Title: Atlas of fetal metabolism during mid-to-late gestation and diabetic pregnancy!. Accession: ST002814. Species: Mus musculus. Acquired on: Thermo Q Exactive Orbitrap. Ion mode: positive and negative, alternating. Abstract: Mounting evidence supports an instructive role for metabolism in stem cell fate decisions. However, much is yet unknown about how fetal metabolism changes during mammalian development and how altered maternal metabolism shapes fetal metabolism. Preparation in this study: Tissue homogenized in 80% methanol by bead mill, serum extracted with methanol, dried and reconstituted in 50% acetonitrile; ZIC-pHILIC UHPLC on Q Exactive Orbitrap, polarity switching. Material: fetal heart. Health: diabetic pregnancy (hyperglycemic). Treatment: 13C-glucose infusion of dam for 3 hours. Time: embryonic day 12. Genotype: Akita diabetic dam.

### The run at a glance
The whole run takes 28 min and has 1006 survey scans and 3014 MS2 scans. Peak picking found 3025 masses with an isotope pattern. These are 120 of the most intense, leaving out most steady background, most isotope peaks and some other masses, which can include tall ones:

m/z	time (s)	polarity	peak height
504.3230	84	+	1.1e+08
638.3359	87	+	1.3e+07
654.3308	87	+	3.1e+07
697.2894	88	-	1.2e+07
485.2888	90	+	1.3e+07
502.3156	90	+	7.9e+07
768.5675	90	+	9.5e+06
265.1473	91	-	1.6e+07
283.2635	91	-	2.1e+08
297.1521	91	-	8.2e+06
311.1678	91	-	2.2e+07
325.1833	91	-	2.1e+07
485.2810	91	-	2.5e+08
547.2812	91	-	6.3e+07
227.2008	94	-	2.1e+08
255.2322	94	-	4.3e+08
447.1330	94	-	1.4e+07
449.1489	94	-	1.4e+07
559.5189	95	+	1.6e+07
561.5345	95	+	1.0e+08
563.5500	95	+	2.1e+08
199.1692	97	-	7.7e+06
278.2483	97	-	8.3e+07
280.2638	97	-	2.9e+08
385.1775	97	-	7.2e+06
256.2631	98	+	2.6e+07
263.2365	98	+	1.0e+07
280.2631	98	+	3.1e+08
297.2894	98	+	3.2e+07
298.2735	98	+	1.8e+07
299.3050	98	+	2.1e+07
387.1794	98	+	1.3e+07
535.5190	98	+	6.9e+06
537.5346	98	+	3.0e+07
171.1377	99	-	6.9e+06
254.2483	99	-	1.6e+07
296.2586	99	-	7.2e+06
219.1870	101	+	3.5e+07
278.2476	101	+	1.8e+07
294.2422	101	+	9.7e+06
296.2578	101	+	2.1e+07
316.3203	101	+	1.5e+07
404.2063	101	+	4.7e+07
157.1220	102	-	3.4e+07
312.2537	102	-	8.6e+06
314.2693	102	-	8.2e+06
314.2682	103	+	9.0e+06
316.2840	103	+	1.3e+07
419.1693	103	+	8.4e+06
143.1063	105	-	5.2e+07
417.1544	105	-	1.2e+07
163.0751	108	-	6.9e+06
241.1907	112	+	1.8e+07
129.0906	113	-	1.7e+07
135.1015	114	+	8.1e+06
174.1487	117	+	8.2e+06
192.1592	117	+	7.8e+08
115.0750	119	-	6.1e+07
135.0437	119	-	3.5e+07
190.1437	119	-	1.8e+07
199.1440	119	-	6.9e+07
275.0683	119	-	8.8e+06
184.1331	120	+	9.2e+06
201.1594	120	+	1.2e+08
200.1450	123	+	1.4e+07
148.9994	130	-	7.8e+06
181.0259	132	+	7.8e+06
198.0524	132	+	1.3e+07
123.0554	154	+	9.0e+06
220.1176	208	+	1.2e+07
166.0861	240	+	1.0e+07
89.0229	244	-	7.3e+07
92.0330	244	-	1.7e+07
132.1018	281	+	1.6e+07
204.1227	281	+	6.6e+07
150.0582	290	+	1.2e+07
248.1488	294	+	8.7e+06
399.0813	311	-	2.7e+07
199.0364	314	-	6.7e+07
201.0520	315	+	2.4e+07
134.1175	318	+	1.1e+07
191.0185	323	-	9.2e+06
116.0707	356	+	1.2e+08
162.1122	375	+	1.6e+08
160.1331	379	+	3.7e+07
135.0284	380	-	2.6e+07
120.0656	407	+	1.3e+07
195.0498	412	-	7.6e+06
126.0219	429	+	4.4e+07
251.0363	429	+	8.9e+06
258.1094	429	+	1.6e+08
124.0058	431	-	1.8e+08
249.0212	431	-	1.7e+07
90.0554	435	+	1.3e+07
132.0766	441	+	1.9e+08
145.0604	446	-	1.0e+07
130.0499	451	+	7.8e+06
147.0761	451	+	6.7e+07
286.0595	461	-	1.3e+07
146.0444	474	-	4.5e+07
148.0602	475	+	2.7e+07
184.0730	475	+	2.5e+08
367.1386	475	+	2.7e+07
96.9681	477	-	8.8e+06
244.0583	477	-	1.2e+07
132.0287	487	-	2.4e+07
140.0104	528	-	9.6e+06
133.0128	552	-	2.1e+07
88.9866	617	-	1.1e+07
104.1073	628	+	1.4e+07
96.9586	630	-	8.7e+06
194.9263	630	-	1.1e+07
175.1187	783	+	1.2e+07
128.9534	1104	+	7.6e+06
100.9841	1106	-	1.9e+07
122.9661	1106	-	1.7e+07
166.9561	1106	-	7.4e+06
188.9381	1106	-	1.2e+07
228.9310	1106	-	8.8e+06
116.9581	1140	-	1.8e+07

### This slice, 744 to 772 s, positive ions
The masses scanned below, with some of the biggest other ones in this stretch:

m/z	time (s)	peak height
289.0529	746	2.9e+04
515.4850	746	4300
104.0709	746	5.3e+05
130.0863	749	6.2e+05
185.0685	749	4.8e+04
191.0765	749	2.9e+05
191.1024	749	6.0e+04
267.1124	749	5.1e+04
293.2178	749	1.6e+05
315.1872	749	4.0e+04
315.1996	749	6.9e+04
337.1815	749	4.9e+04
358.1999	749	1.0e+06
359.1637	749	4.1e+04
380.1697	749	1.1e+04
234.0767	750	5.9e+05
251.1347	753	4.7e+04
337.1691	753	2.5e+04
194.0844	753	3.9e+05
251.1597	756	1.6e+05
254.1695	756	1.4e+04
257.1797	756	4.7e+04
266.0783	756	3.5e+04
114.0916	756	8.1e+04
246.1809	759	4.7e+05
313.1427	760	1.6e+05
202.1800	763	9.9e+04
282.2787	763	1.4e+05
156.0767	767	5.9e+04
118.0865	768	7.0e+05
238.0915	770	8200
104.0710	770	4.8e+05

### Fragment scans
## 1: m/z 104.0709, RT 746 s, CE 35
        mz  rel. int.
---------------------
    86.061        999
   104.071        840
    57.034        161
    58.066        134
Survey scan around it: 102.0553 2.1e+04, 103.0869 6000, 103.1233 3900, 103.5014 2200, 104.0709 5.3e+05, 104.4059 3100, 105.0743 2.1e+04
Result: [M+H]+ of C4H9NO2; best candidate, uncertain: 3-aminoisobutanoic acid, CC(CN)C(=O)O. Confidence 0.62.
Chance of each structure for C4H9NO2 [M+H]+:
  3-aminoisobutanoic acid, CC(CN)C(=O)O 0.62
  none of these 0.38
Peak assignments:
  57.034 = C3H5O+
  58.066 = C3H8N+
  86.061 = C4H8NO+
  104.071 = precursor

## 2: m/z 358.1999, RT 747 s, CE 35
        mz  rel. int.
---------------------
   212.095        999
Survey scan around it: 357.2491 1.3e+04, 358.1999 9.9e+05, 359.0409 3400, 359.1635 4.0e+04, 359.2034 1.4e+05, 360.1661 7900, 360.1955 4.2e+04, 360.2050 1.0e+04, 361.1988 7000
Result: Unknown.

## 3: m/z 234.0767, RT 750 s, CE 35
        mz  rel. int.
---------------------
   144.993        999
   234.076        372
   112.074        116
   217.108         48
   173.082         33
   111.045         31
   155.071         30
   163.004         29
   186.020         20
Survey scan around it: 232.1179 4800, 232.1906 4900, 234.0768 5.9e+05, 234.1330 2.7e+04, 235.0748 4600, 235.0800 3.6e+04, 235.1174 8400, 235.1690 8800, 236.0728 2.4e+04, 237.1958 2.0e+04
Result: [M+Na]+ of C7H17NO4S; best candidate, uncertain: C[N+](C)(CCO)CCCS(=O)(=O)[O-]. Confidence 0.59. Likely class: Organic sulfonic acids and derivatives.
Chance of each structure for C7H17NO4S [M+Na]+:
  C[N+](C)(CCO)CCCS(=O)(=O)[O-] 0.59
  none of these 0.41
Peak assignments:
  112.074 = C4H11NNaO+
  144.993 = C3H6NaO3S+
  234.076 = precursor

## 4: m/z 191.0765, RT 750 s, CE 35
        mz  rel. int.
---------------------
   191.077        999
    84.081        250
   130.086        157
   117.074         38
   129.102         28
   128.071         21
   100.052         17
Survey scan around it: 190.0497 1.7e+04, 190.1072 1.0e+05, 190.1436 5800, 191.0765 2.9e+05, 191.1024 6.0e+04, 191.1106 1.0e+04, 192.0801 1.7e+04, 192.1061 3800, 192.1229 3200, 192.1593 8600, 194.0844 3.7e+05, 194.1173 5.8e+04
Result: No confident match or formula.

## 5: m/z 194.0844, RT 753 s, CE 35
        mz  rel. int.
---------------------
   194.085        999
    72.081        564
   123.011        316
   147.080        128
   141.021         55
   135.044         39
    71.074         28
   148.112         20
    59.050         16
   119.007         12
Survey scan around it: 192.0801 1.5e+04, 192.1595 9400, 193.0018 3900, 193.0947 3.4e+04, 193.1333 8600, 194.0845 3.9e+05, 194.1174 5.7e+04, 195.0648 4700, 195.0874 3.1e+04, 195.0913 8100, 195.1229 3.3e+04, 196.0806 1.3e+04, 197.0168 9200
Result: Ion formula probably C7H16NO3S+. Confidence 0.77.
Peak assignments:
  72.081 = C4H10N+
  123.011 = C3H7O3S+
  194.085 = precursor

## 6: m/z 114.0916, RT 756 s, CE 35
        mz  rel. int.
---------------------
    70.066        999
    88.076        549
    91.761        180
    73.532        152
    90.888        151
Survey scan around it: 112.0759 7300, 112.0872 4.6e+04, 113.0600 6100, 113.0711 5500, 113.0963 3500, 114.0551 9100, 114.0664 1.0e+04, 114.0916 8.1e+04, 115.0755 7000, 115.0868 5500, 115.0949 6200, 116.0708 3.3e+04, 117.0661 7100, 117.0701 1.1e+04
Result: Ion formula C6H12NO+; adduct and structure open. Confidence 0.92.
Chance of each structure for C6H11NO [M+H]+:
  2,4,5-trimethyl-2,5-dihydro-1,3-oxazole, CC1=NC(C)OC1C 0.26
  none of these 0.74
Peak assignments:
  70.066 = C4H8N+
  88.076 = C4H10NO+

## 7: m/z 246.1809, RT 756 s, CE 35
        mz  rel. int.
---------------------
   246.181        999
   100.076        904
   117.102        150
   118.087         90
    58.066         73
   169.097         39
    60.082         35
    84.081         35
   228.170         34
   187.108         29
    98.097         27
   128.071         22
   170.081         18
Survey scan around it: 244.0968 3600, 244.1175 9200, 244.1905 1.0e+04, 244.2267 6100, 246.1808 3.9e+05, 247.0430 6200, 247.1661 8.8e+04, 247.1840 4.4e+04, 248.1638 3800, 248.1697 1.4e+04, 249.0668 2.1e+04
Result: Likely formula C11H24N3O3 ([M]+, ion C11H24N3O3+). Confidence 0.71. Likely class: Carboxylic acids and derivatives.
Chance of each structure for C11H24N3O3 [M]+:
  C[N+](C)(C)CC(=O)NCCCCC(N)C(=O)O 0.22
  C[N+](C)(C)CC(=O)NC(CCCCN)C(=O)O (in silico) 0.12
  none of these 0.66
Peak assignments:
  58.066 = C3H8N+
  100.076 = C5H10NO+
  117.102 = C5H13N2O+
  118.087 = C5H12NO2+
  169.097 = C8H13N2O2+
  246.181 = precursor

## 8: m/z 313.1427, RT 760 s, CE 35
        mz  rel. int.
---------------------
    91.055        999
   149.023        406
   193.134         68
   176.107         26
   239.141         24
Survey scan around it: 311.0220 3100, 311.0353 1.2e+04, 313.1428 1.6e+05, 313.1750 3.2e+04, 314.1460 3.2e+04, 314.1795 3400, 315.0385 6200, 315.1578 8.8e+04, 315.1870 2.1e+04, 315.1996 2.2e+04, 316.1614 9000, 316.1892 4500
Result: Likely Benzyl butyl phthalate, CCCCOC(=O)c1ccccc1C(=O)OCc1ccccc1 or a close isomer (C19H20O4, [M+H]+). Confidence 0.86. Likely class: Benzene and substituted derivatives.
Peak assignments:
  91.055 = C7H7+
  149.023 = C8H5O3+

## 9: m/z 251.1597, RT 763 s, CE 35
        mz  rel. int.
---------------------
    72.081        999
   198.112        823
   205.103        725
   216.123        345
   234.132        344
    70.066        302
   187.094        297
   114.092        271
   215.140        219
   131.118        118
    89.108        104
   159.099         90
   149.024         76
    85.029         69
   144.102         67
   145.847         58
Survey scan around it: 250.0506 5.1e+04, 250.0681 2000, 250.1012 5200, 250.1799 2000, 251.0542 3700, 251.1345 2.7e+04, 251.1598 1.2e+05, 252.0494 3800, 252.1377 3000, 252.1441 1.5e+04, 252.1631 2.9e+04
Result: Likely formula C10H22N2O5 ([M+H]+, ion C10H23N2O5+). Confidence 0.93. Likely class: Organooxygen compounds.
Chance of each structure for C10H22N2O5 [M+H]+:
  NCCCCNCC(=O)C(O)C(O)C(O)CO (in silico) 0.05
  NCCCCNC1C(O)OC(CO)C(O)C1O (in silico) 0.04
  NCCCCNCC1(O)OC(CO)C(O)C1O (in silico) 0.04
  NCCCCNC(C=O)C(O)C(O)C(O)CO (in silico) 0.03
  none of these 0.84
Peak assignments:
  70.066 = C4H8N+
  72.081 = C4H10N+
  85.029 = C4H5O2+
  89.108 = C4H13N2+
  114.092 = C6H12NO+
  131.118 = C6H15N2O+
  144.102 = C7H14NO2+
  198.112 = C10H16NO3+
  215.140 = C10H19N2O3+
  216.123 = C10H18NO4+

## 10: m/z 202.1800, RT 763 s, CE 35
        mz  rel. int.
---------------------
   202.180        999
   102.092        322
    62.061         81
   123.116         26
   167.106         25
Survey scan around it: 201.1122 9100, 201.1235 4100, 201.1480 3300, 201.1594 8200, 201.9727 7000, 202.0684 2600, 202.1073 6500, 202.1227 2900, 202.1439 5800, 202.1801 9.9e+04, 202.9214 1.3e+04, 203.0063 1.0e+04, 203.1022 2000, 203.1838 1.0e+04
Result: Likely 4-Hydroxy-1-(2-hydroxyethyl)-2,2,6,6-tetramethylpiperidine, CC1(C)CC(O)CC(C)(C)N1CCO (C11H23NO2, [M+H]+). Confidence 0.78. Likely class: Piperidines.
Chance of each structure for C11H23NO2 [M+H]+:
  4-Hydroxy-1-(2-hydroxyethyl)-2,2,6,6-tetramethylpiperidine, CC1(C)CC(O)CC(C)(C)N1CCO 0.78
  1-(2-hydroxyethyl)-2,2,5,6-tetramethylpiperidin-4-ol, CC1C(O)CC(C)(C)N(CCO)C1C 0.04
  1-(2-hydroxyethyl)-2,2,5,5-tetramethylpiperidin-4-ol, CC1(C)CN(CCO)C(C)(C)CC1O 0.04
  none of these 0.14
Peak assignments:
  62.061 = C2H8NO+
  102.092 = C5H12NO+
  123.116 = C9H15+
  202.180 = precursor

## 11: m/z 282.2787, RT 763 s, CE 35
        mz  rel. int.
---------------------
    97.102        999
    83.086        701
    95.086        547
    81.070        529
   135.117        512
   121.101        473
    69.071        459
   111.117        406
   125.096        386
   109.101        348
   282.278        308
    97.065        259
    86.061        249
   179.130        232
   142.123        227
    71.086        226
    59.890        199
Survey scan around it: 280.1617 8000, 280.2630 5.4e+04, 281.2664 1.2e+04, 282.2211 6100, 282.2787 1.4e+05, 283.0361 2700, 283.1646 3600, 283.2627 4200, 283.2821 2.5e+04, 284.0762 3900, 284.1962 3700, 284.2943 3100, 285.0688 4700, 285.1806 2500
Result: Likely formula C18H35NO ([M+H]+, ion C18H36NO+). Confidence 0.72. Likely class: Fatty Acyls.
Peak assignments:
  69.071 = C5H9+
  71.086 = C5H11+
  81.070 = C6H9+
  83.086 = C6H11+
  86.061 = C4H8NO+
  95.086 = C7H11+
  97.065 = C6H9O+
  97.102 = C7H13+
  109.101 = C8H13+
  111.117 = C8H15+
  121.101 = C9H13+
  125.096 = C8H13O+
  135.117 = C10H15+
  142.123 = C8H16NO+
  282.278 = precursor

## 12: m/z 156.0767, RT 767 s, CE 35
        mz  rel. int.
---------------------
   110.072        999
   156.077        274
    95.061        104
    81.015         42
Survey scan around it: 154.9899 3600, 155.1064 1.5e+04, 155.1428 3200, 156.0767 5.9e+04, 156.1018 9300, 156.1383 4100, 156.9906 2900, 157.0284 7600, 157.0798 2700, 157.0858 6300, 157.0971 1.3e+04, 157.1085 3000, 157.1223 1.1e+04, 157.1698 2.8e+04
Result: Likely formula C6H9N3O2 ([M+H]+, ion C6H10N3O2+). Confidence 0.77.
Chance of each structure for C6H9N3O2 [M+H]+:
  histidine, NC(Cc1c[nH]cn1)C(=O)O 0.33
  3-(1-Pyrazolyl)-alanine, NC(Cn1cccn1)C(=O)O 0.05
  Cc1ncc(N)n1CC(=O)O (in silico) 0.04
  none of these 0.58
Peak assignments:
  95.061 = C5H7N2+
  110.072 = C5H8N3+
  156.077 = precursor

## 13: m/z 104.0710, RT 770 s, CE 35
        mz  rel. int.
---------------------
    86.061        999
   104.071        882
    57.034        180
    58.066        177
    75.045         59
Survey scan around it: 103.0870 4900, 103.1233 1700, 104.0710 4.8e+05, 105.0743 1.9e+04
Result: [M+H]+ of C4H9NO2; best candidate, uncertain: 3-aminoisobutanoic acid, CC(CN)C(=O)O. Confidence 0.62.
Chance of each structure for C4H9NO2 [M+H]+:
  3-aminoisobutanoic acid, CC(CN)C(=O)O 0.62
  none of these 0.38
Peak assignments:
  57.034 = C3H5O+
  58.066 = C3H8N+
  75.045 = C3H7O2+
  86.061 = C4H8NO+
  104.071 = precursor

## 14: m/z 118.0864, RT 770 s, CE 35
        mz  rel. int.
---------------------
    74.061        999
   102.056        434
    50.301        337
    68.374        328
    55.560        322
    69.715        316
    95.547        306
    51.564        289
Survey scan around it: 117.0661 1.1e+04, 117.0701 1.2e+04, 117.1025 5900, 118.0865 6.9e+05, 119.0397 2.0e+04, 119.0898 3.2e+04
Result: Ion formula C5H12NO2+; adduct and structure open. Some main peaks are unassigned, so the spectrum may be mixed.

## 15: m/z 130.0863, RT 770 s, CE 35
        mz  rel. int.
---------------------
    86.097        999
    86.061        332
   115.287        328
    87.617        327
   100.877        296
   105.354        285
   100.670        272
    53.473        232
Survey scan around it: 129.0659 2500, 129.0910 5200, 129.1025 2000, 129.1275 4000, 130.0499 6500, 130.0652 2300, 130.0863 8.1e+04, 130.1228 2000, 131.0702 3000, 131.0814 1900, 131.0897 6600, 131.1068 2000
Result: Ion formula C6H12NO2+; adduct and structure open. Some main peaks are unassigned, so the spectrum may be mixed.

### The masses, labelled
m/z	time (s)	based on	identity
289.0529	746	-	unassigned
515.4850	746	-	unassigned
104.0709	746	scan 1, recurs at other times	tentatively 3-aminoisobutanoic acid, C4H9NO2 [M+H]+ (perhaps background, or a peak's tail)
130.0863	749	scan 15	probably C6H12NO2+ (the spectrum may be mixed)
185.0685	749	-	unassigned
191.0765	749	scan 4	unassigned
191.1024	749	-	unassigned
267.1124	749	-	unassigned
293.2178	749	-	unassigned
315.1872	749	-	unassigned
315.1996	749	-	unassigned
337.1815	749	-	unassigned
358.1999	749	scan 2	unassigned
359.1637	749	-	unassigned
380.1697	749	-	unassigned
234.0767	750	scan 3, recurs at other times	tentatively C[N+](C)(CCO)CCCS(=O)(=O)[O-], C7H17NO4S [M+Na]+, usually a lab contaminant (perhaps background, or a peak's tail)
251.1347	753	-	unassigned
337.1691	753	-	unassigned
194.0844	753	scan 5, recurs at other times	tentatively C7H16NO3S+ (perhaps background, or a peak's tail)
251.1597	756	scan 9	probably C10H22N2O5 [M+H]+
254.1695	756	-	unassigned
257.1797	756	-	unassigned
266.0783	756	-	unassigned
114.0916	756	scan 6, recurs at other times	C6H12NO+ (perhaps background, or a peak's tail)
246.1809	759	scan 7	probably C11H24N3O3 [M]+
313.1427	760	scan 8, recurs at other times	likely Benzyl butyl phthalate or an isomer, C19H20O4 [M+H]+, usually a lab contaminant (perhaps background, or a peak's tail)
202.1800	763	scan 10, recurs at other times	likely 4-Hydroxy-1-(2-hydroxyethyl)-2,2,6,6-tetramethylpiperidine, C11H23NO2 [M+H]+, usually a lab contaminant (perhaps background, or a peak's tail)
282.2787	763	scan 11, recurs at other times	probably C18H35NO [M+H]+ (perhaps background, or a peak's tail)
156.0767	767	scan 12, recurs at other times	probably C6H9N3O2 [M+H]+ (perhaps background, or a peak's tail)
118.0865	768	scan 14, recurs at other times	probably C5H12NO2+ (the spectrum may be mixed) (perhaps background, or a peak's tail)
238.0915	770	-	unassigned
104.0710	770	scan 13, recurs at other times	tentatively 3-aminoisobutanoic acid, C4H9NO2 [M+H]+ (perhaps background, or a peak's tail)